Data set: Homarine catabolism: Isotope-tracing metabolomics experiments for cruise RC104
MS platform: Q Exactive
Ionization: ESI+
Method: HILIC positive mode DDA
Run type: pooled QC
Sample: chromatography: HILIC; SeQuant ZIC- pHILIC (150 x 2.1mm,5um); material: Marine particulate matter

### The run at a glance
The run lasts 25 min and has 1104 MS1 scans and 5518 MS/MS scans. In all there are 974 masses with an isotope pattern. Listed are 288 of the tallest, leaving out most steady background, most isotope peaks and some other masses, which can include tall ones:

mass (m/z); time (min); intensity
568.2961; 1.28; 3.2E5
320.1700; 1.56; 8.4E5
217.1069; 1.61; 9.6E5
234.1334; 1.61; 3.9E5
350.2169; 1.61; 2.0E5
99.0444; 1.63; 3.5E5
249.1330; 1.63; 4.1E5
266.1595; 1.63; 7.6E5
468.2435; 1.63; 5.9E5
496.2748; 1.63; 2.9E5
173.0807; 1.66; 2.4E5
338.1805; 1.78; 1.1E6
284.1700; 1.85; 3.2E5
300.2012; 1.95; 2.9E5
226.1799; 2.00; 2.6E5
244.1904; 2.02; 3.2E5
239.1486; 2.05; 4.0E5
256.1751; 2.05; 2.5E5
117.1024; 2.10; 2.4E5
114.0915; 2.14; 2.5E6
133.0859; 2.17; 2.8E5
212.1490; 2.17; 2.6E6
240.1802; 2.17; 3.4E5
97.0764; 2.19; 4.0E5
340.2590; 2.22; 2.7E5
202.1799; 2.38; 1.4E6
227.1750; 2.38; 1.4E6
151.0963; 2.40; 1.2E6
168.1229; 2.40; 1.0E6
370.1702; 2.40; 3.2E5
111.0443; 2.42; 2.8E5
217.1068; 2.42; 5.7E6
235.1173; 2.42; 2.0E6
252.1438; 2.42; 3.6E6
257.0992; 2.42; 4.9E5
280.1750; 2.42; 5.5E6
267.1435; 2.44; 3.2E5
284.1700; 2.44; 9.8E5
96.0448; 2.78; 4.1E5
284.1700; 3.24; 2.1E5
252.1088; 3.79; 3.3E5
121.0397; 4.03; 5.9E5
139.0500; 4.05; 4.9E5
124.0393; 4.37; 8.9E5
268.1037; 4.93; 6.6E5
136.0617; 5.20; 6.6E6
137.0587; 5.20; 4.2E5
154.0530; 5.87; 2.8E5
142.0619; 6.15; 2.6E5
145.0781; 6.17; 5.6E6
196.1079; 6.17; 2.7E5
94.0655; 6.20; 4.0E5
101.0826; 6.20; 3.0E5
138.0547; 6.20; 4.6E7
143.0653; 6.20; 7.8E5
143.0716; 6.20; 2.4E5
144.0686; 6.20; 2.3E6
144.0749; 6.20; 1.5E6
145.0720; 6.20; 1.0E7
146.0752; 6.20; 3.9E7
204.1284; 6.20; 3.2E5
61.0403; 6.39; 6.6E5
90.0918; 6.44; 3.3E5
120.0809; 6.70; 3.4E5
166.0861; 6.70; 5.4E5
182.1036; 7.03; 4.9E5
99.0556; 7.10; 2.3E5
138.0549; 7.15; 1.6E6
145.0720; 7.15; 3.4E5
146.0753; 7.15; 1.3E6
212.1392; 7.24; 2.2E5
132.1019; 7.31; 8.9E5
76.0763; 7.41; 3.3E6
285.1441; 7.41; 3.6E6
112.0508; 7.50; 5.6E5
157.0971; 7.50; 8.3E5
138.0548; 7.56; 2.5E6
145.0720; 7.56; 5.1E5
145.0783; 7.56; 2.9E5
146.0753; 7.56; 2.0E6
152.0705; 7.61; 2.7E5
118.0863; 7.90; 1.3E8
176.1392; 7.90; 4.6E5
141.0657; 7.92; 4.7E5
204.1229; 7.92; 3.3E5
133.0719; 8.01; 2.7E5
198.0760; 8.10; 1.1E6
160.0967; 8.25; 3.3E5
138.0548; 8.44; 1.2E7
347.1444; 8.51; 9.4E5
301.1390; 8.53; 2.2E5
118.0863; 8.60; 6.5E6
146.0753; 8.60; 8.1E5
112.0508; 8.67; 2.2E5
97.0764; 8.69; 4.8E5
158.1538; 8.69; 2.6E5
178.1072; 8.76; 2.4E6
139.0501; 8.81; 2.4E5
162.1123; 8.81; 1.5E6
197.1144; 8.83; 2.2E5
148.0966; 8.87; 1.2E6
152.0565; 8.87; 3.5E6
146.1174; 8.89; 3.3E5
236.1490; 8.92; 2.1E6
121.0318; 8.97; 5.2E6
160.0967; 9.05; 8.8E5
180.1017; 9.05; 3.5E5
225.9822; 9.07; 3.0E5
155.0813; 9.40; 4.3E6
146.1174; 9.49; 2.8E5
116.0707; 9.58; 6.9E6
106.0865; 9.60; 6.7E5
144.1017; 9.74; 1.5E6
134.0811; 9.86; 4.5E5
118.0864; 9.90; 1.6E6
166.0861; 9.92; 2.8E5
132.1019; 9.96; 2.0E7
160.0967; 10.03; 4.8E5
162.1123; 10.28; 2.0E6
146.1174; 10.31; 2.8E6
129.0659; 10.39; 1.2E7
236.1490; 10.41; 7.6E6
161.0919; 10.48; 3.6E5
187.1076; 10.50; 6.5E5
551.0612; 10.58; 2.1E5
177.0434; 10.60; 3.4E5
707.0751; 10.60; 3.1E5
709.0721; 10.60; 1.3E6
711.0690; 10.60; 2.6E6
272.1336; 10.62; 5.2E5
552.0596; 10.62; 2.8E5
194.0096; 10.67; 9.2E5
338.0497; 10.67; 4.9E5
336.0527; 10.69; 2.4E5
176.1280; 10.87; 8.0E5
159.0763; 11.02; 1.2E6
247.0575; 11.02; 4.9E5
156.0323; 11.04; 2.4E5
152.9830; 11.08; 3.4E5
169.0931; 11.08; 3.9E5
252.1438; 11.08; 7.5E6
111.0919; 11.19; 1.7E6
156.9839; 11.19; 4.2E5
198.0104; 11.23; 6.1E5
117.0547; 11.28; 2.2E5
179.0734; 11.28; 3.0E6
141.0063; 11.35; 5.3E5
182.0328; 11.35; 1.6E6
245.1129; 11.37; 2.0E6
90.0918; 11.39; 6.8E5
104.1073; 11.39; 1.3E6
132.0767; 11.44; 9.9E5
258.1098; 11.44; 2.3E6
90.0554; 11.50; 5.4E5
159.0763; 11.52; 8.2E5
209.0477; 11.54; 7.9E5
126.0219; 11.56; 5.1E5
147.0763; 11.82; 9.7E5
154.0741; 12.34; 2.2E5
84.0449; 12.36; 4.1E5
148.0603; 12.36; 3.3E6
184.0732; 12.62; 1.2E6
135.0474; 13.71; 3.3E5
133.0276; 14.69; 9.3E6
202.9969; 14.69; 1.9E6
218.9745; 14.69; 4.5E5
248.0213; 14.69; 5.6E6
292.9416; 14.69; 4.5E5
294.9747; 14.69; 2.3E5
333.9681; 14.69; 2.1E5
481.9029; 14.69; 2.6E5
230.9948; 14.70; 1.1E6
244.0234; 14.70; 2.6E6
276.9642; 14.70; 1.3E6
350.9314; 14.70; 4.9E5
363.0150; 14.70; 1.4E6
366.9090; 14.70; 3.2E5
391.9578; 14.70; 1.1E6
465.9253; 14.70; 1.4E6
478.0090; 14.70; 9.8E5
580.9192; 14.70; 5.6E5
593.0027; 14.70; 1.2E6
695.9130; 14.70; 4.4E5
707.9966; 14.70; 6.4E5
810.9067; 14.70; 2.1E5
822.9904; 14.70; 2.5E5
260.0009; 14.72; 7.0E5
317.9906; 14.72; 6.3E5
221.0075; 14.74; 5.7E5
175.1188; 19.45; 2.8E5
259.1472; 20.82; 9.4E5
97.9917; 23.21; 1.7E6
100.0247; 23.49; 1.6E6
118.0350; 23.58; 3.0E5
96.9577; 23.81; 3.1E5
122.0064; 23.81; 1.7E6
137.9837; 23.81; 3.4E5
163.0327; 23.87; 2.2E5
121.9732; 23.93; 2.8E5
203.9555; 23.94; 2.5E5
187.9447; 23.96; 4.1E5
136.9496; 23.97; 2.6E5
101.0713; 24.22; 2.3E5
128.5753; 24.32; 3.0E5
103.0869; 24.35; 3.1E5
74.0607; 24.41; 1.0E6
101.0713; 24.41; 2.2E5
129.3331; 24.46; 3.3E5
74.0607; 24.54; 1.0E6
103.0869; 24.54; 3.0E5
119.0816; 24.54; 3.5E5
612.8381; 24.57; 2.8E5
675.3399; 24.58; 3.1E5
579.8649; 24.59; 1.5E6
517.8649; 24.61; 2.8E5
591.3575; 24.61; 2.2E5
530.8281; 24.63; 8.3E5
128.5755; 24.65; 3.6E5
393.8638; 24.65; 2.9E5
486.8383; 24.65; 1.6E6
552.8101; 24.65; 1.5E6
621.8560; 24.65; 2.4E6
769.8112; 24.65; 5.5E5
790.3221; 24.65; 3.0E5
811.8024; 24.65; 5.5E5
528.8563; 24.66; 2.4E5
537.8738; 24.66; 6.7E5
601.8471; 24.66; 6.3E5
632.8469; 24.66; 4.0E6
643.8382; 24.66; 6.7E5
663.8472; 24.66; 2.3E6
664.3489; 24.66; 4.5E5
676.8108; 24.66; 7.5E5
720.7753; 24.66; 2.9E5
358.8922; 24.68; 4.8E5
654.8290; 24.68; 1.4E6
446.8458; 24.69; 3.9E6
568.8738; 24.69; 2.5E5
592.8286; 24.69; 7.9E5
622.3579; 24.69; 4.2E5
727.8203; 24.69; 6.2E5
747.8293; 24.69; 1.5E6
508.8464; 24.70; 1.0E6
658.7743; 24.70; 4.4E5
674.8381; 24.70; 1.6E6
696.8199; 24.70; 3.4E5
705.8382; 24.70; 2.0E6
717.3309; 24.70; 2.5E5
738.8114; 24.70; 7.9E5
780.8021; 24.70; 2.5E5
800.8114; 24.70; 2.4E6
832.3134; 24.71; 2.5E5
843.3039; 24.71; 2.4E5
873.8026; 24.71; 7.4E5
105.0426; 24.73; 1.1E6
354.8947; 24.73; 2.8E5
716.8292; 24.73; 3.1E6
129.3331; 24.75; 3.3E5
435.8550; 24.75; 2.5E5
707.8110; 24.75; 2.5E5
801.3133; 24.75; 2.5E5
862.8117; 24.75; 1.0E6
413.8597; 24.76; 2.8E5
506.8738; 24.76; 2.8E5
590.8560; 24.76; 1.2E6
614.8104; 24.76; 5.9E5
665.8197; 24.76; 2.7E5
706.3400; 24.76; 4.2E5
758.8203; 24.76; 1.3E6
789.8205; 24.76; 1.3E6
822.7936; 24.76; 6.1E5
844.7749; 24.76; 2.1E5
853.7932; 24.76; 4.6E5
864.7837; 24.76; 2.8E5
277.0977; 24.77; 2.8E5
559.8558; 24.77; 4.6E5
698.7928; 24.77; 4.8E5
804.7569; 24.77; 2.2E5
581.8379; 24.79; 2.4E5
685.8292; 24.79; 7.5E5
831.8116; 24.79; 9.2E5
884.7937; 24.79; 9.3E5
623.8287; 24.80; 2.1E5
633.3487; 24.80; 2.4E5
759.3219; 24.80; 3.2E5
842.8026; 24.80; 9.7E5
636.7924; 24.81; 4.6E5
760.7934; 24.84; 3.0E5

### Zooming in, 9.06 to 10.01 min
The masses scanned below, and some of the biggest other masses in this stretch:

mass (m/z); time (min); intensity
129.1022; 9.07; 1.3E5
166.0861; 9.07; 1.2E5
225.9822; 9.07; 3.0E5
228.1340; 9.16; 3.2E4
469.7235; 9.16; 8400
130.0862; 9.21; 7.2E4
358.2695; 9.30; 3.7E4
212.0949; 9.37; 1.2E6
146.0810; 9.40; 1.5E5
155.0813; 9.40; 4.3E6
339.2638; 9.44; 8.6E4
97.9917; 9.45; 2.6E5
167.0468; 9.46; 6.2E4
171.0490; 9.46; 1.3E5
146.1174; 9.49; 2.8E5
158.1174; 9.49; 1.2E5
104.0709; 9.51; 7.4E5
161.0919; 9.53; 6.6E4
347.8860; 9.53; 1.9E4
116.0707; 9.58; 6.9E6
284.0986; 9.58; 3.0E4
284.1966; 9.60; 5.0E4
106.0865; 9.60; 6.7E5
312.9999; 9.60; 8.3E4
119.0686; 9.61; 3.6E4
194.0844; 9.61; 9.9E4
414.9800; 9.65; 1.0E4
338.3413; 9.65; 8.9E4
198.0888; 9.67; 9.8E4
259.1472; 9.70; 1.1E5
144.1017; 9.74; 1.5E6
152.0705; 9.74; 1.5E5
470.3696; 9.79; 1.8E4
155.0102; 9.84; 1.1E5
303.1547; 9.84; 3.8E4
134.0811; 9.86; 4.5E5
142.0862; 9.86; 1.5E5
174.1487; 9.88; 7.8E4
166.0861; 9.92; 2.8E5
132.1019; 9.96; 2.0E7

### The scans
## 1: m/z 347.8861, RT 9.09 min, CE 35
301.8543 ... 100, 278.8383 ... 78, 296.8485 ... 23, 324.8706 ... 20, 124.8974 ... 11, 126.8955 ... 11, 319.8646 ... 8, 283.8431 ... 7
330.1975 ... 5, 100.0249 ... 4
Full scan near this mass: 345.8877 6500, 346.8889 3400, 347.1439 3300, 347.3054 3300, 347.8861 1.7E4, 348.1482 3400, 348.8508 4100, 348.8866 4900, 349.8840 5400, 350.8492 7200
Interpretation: Likely inorganic or metal-containing ion.

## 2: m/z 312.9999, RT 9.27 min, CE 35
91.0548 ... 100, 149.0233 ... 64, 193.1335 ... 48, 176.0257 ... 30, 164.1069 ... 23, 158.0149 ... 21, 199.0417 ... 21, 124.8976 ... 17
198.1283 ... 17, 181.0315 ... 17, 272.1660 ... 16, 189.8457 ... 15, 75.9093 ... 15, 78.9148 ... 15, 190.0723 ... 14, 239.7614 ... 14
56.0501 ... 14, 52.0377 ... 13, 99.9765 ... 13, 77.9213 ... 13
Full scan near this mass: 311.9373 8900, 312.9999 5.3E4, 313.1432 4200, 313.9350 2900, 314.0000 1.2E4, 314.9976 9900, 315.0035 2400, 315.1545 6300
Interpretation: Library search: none. Formula: undetermined. Low-mass fragments fit 149.0233 C8H5O3+, 91.0548 C7H7+.

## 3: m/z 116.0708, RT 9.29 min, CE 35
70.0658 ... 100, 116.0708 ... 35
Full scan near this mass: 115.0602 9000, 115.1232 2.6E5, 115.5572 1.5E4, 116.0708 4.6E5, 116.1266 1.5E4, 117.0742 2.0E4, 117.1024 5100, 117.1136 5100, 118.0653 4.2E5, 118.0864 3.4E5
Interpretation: Likely Proline, O=C(O)C1CCCN1 or a close isomer (C5H9NO2, [M+H]+). Class: Carboxylic acids and derivatives.
Ranked candidates for C5H9NO2 [M+H]+: Proline, O=C(O)C1CCCN1: 0.48; other: 0.52
Peak formulas, by exact mass: 70.0658 C4H8N+ loss of CH2O2; 116.0708 C5H10NO2+ (precursor)

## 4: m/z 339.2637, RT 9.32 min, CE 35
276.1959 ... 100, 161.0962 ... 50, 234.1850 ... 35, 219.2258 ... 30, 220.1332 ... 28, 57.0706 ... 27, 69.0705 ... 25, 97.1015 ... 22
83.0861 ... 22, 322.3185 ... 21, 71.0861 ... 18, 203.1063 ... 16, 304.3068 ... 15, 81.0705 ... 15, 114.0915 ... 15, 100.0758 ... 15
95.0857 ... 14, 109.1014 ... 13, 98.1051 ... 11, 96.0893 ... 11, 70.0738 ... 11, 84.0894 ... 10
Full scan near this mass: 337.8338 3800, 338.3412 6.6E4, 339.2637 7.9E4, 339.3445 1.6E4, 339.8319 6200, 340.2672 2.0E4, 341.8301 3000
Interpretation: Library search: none. Formula: undetermined. Low-mass fragments fit 114.0915 C6H12NO+, 109.1014 C8H13+, 100.0758 C5H10NO+, 97.1015 C7H13+, 95.0857 C7H11+, 83.0861 C6H11+, 81.0705 C6H9+, 71.0861 C5H11+, 69.0705 C5H9+.

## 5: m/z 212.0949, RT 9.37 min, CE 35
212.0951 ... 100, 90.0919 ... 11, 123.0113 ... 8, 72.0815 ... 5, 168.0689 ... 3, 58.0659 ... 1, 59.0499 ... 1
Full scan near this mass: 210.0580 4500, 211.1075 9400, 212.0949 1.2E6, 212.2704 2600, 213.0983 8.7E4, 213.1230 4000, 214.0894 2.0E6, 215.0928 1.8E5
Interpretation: Composition C7H18NO4S+; not identified further. Class: Organic sulfonic acids and derivatives.
Peak formulas, by exact mass: 58.0659 C3H8N+; 59.0499 C3H7O+; 72.0815 C4H10N+; 90.0919 C4H12NO+; 123.0113 C3H7O3S+ loss of C4H11NO; 168.0689 C5H14NO3S+ loss of C2H4O; 212.0951 C7H18NO4S+ (precursor)

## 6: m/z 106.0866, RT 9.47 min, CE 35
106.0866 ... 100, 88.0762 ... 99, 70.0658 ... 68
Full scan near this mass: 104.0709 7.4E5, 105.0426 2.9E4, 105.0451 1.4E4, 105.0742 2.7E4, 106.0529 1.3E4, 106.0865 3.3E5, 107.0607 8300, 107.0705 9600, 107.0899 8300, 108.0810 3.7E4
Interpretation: Likely Diethanolamine, OCCNCCO (C4H11NO2, [M+H]+). Class: Organonitrogen compounds.
Ranked candidates for C4H11NO2 [M+H]+: Diethanolamine, OCCNCCO: 0.87; other: 0.13
Peak formulas, by exact mass: 70.0658 C4H8N+ loss of 2 H2O; 88.0762 C4H10NO+ loss of H2O; 106.0866 C4H12NO2+ (precursor)

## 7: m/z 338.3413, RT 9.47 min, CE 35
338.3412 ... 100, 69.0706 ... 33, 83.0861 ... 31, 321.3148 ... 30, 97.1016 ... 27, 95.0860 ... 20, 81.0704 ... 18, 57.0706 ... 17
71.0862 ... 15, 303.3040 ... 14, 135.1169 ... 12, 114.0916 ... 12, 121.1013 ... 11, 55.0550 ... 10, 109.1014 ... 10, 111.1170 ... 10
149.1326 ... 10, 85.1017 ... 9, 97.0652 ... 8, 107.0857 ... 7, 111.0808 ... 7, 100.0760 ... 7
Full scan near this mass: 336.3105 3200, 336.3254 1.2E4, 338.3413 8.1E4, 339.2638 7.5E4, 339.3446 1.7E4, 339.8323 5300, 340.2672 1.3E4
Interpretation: Likely the lipid FA 22:1 amide (C22H43NO, [M+H]+).
Peak formulas, by exact mass: 55.0550 C4H7+; 57.0706 C4H9+; 69.0706 C5H9+; 71.0862 C5H11+; 81.0704 C6H9+; 83.0861 C6H11+; 85.1017 C6H13+; 95.0860 C7H11+; 97.0652 C6H9O+; 97.1016 C7H13+; 100.0760 C5H10NO+; 107.0857 C8H11+; 109.1014 C8H13+; 111.0808 C7H11O+; 111.1170 C8H15+; 114.0916 C6H12NO+; 121.1013 C9H13+; 135.1169 C10H15+; 149.1326 C11H17+; 338.3412 C22H44NO+ (precursor)

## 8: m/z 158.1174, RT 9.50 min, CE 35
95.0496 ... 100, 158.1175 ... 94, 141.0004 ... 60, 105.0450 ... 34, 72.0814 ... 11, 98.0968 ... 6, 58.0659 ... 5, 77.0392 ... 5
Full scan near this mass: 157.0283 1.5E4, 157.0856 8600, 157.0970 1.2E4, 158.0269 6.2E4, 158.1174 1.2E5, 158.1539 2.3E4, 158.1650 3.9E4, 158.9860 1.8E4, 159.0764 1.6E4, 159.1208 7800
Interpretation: Ion C8H16NO2+, likely [M+H]+ of C8H15NO2; structure open. The spectrum may be mixed.
Peak formulas, by exact mass: 58.0659 C3H8N+; 72.0814 C4H10N+ loss of C4H6O2; 77.0392 C6H5+; 95.0496 C6H7O+; 98.0968 C6H12N+ loss of C2H4O2; 158.1175 C8H16NO2+ (precursor)

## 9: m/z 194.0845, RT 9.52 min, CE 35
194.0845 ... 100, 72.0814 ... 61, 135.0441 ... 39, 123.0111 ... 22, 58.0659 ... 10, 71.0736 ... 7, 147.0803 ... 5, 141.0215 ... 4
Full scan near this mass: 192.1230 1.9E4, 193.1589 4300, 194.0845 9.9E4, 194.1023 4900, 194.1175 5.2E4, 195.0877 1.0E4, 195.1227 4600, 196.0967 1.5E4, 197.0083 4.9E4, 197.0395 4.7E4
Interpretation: Tentative composition C7H16NO3S+.
Peak formulas, by exact mass: 58.0659 C3H8N+; 72.0814 C4H10N+; 123.0111 C3H7O3S+ loss of C4H9N; 194.0845 C7H16NO3S+ (precursor)

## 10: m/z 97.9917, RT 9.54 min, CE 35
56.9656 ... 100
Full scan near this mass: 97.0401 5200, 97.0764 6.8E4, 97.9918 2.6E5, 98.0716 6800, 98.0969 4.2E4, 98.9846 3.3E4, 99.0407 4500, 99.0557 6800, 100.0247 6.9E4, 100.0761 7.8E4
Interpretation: Likely inorganic or metal-containing ion.

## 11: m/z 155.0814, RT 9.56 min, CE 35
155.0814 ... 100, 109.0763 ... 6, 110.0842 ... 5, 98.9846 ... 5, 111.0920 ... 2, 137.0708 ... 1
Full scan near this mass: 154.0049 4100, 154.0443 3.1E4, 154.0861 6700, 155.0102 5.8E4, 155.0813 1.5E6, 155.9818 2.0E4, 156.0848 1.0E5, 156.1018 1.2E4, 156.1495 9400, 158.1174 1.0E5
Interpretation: Ion C7H11N2O2+, likely [M+H]+ of C7H10N2O2; structure open.
Ranked candidates for C7H10N2O2 [M+H]+: 2-(3,5-dimethylimidazol-4-yl)acetic acid, Cc1ncn(C)c1CC(=O)O: 0.10; other: 0.90
Peak formulas, by exact mass: 109.0763 C6H9N2+ loss of CH2O2; 111.0920 C6H11N2+ loss of CO2; 137.0708 C7H9N2O+ loss of H2O; 155.0814 C7H11N2O2+ (precursor)

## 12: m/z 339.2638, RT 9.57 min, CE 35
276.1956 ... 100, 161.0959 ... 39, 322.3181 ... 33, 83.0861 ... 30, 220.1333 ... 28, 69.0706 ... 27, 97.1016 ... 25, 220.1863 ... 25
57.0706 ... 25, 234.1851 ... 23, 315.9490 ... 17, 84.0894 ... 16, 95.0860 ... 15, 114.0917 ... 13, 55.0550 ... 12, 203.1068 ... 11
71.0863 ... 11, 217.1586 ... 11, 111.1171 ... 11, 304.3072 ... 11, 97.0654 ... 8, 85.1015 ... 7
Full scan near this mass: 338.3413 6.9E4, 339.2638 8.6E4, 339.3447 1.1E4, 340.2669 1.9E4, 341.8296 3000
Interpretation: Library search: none. Formula: undetermined. Low-mass fragments fit 114.0917 C6H12NO+, 111.1171 C8H15+, 97.1016 C7H13+, 97.0654 C6H9O+, 95.0860 C7H11+, 85.1015 C6H13+, 83.0861 C6H11+.

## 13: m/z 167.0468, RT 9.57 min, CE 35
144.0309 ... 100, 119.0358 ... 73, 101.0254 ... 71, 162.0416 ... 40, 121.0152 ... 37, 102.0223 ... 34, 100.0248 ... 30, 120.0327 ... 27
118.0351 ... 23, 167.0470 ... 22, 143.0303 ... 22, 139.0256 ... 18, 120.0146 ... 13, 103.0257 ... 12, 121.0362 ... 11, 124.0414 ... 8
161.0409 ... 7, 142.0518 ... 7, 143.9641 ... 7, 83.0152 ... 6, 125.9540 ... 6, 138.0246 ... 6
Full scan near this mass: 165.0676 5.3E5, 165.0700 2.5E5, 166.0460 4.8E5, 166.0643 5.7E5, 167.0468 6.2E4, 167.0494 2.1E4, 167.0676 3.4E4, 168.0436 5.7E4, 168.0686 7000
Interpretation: Composition C7H12KO2+; not identified further. This ion alone may not settle the call. Some main peaks are unassigned, so the spectrum may be mixed. The spectrum may be mixed.

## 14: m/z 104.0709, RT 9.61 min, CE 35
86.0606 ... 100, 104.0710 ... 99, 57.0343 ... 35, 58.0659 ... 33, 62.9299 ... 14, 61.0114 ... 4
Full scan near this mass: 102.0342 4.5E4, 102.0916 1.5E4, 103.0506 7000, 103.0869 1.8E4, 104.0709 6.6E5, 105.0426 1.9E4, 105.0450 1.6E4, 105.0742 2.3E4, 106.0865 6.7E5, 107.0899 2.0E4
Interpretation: Likely 3-aminoisobutanoic acid, CC(CN)C(=O)O (C4H9NO2, [M+H]+).
Ranked candidates for C4H9NO2 [M+H]+: 3-aminoisobutanoic acid, CC(CN)C(=O)O: 0.80; other: 0.20
Peak formulas, by exact mass: 57.0343 C3H5O+ loss of CH5NO; 58.0659 C3H8N+ loss of CH2O2; 86.0606 C4H8NO+ loss of H2O; 104.0710 C4H10NO2+ (precursor)

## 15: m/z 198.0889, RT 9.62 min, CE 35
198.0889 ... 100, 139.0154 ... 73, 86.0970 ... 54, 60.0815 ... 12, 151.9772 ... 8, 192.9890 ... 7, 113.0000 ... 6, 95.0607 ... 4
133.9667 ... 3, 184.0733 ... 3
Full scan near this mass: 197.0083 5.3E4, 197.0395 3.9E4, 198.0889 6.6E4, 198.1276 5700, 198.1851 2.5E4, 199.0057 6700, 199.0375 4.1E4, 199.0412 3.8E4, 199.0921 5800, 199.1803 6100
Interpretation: Composition C6H17NO4P+; not identified further.
Peak formulas, by exact mass: 60.0815 C3H10N+; 86.0970 C5H12N+; 113.0000 CH6O4P+ loss of C5H11N; 139.0154 C3H8O4P+ loss of C3H9N; 184.0733 C5H15NO4P+ loss of CH2; 198.0889 C6H17NO4P+ (precursor)

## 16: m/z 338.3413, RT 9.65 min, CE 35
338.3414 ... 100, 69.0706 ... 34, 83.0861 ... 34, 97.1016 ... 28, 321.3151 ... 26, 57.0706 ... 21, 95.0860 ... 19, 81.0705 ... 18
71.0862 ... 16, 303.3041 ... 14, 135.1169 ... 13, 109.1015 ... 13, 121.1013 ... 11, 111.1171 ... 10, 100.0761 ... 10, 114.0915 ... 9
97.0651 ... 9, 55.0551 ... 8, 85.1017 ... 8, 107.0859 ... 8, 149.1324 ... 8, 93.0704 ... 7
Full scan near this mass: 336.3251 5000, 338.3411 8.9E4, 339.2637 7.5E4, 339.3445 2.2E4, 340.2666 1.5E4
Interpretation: Ion C22H44NO+, likely [M+H]+ of C22H43NO; structure open. Class: Fatty Acyls.
Peak formulas, by exact mass: 55.0551 C4H7+; 57.0706 C4H9+; 69.0706 C5H9+; 71.0862 C5H11+; 81.0705 C6H9+; 83.0861 C6H11+; 85.1017 C6H13+; 93.0704 C7H9+; 95.0860 C7H11+; 97.0651 C6H9O+; 97.1016 C7H13+; 100.0761 C5H10NO+; 107.0859 C8H11+; 109.1015 C8H13+; 111.1171 C8H15+; 114.0915 C6H12NO+; 121.1013 C9H13+; 135.1169 C10H15+; 149.1324 C11H17+; 321.3151 C22H41O+ loss of NH3; 338.3414 C22H44NO+ (precursor)

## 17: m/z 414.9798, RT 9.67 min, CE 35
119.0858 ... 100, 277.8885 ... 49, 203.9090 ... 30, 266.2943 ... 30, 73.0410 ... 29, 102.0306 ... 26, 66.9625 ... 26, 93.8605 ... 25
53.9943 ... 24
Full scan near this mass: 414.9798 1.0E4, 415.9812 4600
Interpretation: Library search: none. Formula: undetermined. Low-mass fragments fit 119.0858 C9H11+.

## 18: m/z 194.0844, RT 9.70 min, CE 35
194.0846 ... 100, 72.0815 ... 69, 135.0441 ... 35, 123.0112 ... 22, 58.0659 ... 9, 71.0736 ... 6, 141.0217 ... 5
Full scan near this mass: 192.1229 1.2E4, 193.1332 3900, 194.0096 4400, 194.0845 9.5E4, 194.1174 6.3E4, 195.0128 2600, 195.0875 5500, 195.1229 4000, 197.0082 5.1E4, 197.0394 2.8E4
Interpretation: Tentative composition C7H16NO3S+.
Peak formulas, by exact mass: 58.0659 C3H8N+; 72.0815 C4H10N+; 123.0112 C3H7O3S+ loss of C4H9N; 194.0846 C7H16NO3S+ (precursor)

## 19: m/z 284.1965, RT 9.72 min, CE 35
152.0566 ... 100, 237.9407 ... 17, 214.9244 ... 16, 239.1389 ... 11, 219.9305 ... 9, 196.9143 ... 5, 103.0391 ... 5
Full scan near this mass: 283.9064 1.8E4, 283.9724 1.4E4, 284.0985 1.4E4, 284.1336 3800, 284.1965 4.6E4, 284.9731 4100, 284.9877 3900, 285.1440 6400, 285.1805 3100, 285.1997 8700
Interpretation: Tentative composition C14H26N3O3+. The call may need more than this one scan. The spectrum may be mixed.

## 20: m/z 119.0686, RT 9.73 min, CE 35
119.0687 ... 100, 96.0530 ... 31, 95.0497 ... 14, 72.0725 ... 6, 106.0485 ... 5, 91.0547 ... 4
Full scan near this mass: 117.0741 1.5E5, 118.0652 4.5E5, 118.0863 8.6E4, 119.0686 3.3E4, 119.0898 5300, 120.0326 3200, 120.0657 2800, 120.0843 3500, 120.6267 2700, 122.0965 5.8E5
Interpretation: Tentative composition C8H8N+. The selected precursor is its M+1 isotope peak.

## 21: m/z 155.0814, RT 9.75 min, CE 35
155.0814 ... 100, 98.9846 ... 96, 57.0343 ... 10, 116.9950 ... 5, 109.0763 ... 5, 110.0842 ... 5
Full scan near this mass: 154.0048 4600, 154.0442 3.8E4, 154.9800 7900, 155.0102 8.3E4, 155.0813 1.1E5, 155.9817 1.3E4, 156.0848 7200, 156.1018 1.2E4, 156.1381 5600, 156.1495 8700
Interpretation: Tentative composition C7H11N2O2+. The call may need more than this one scan.

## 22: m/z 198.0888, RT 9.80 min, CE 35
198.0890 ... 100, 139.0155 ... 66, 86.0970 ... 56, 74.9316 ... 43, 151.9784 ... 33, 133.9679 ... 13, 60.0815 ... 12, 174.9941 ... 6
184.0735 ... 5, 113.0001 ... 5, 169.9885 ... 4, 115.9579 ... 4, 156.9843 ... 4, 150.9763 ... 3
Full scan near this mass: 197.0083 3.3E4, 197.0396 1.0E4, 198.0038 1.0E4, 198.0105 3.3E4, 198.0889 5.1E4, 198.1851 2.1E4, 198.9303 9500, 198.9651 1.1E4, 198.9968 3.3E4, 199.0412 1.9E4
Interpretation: Composition C6H17NO4P+; not identified further. The spectrum may be mixed.
Ranked candidates for C6H16NO4P [M+H]+: 2-[hydroxy(methoxy)phosphoryl]oxyethyl-trimethylazanium, COP(=O)([O-])OCC[N+](C)(C)C: 0.24; other: 0.76
Peak formulas, by exact mass: 60.0815 C3H10N+; 86.0970 C5H12N+; 113.0001 CH6O4P+ loss of C5H11N; 139.0155 C3H8O4P+ loss of C3H9N; 184.0735 C5H15NO4P+ loss of CH2; 198.0890 C6H17NO4P+ (precursor)

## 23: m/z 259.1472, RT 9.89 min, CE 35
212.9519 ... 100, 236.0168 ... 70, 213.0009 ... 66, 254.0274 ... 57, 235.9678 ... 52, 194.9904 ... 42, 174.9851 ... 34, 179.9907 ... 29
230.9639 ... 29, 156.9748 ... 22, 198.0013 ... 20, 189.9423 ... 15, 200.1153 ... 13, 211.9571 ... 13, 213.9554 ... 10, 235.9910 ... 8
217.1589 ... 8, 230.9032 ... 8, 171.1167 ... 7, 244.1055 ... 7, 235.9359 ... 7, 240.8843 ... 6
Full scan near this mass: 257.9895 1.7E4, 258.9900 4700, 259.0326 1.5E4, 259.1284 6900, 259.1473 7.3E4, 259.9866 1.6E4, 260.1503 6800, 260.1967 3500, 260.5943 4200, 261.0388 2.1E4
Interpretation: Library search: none. Formula: undetermined. Low-mass fragments fit 171.1167 C13H15+.

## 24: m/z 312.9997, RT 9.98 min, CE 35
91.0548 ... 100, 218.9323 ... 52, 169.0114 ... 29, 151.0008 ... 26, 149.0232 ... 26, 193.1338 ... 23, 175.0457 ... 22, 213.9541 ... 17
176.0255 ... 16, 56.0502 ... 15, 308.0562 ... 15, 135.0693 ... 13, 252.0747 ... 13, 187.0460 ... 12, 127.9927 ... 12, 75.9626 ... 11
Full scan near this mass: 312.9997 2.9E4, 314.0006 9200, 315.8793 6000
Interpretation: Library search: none. Formula: undetermined. Low-mass fragments fit 149.0232 C8H5O3+, 91.0548 C7H7+.

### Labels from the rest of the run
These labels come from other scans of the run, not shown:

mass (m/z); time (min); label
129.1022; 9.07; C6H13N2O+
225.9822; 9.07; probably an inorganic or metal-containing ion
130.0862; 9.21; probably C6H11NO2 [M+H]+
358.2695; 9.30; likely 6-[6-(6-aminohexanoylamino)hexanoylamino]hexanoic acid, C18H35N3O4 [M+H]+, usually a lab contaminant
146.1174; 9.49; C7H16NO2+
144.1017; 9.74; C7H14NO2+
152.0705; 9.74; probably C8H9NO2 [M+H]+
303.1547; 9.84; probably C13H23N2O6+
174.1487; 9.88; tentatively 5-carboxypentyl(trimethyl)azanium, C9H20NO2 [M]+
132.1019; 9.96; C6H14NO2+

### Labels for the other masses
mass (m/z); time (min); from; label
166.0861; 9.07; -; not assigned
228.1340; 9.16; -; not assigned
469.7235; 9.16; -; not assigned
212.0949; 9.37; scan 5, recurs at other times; C7H18NO4S+ (perhaps background, or a peak's tail)
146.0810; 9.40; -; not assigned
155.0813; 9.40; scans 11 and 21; probably C7H10N2O2 [M+H]+
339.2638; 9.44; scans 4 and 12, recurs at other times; not assigned (perhaps background, or a peak's tail)
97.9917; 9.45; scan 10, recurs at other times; probably an inorganic or metal-containing ion (perhaps background, or a peak's tail)
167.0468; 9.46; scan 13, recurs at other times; probably C7H12KO2+ (the spectrum may be mixed) (perhaps background, or a peak's tail)
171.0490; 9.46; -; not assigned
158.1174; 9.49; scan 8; probably C8H15NO2 [M+H]+ (the spectrum may be mixed)
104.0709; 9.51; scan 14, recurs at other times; likely 3-aminoisobutanoic acid, C4H9NO2 [M+H]+ (perhaps background, or a peak's tail)
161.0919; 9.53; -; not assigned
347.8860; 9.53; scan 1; probably an inorganic or metal-containing ion
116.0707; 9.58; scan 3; likely Proline or an isomer, C5H9NO2 [M+H]+
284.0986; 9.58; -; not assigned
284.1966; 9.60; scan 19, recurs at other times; tentatively C14H26N3O3+ (the spectrum may be mixed) (perhaps background, or a peak's tail)
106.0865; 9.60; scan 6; likely Diethanolamine, C4H11NO2 [M+H]+, usually a lab contaminant
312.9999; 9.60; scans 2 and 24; not assigned
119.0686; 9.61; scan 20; perhaps an isotope peak of C8H8N+
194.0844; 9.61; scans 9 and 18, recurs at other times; tentatively C7H16NO3S+ (perhaps background, or a peak's tail)
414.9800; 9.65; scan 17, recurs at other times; not assigned (perhaps background, or a peak's tail)
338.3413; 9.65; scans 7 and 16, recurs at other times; likely FA 22:1 amide, C22H43NO [M+H]+, usually a lab contaminant (perhaps background, or a peak's tail)
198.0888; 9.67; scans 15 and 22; C6H17NO4P+
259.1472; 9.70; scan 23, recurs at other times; not assigned (perhaps background, or a peak's tail)
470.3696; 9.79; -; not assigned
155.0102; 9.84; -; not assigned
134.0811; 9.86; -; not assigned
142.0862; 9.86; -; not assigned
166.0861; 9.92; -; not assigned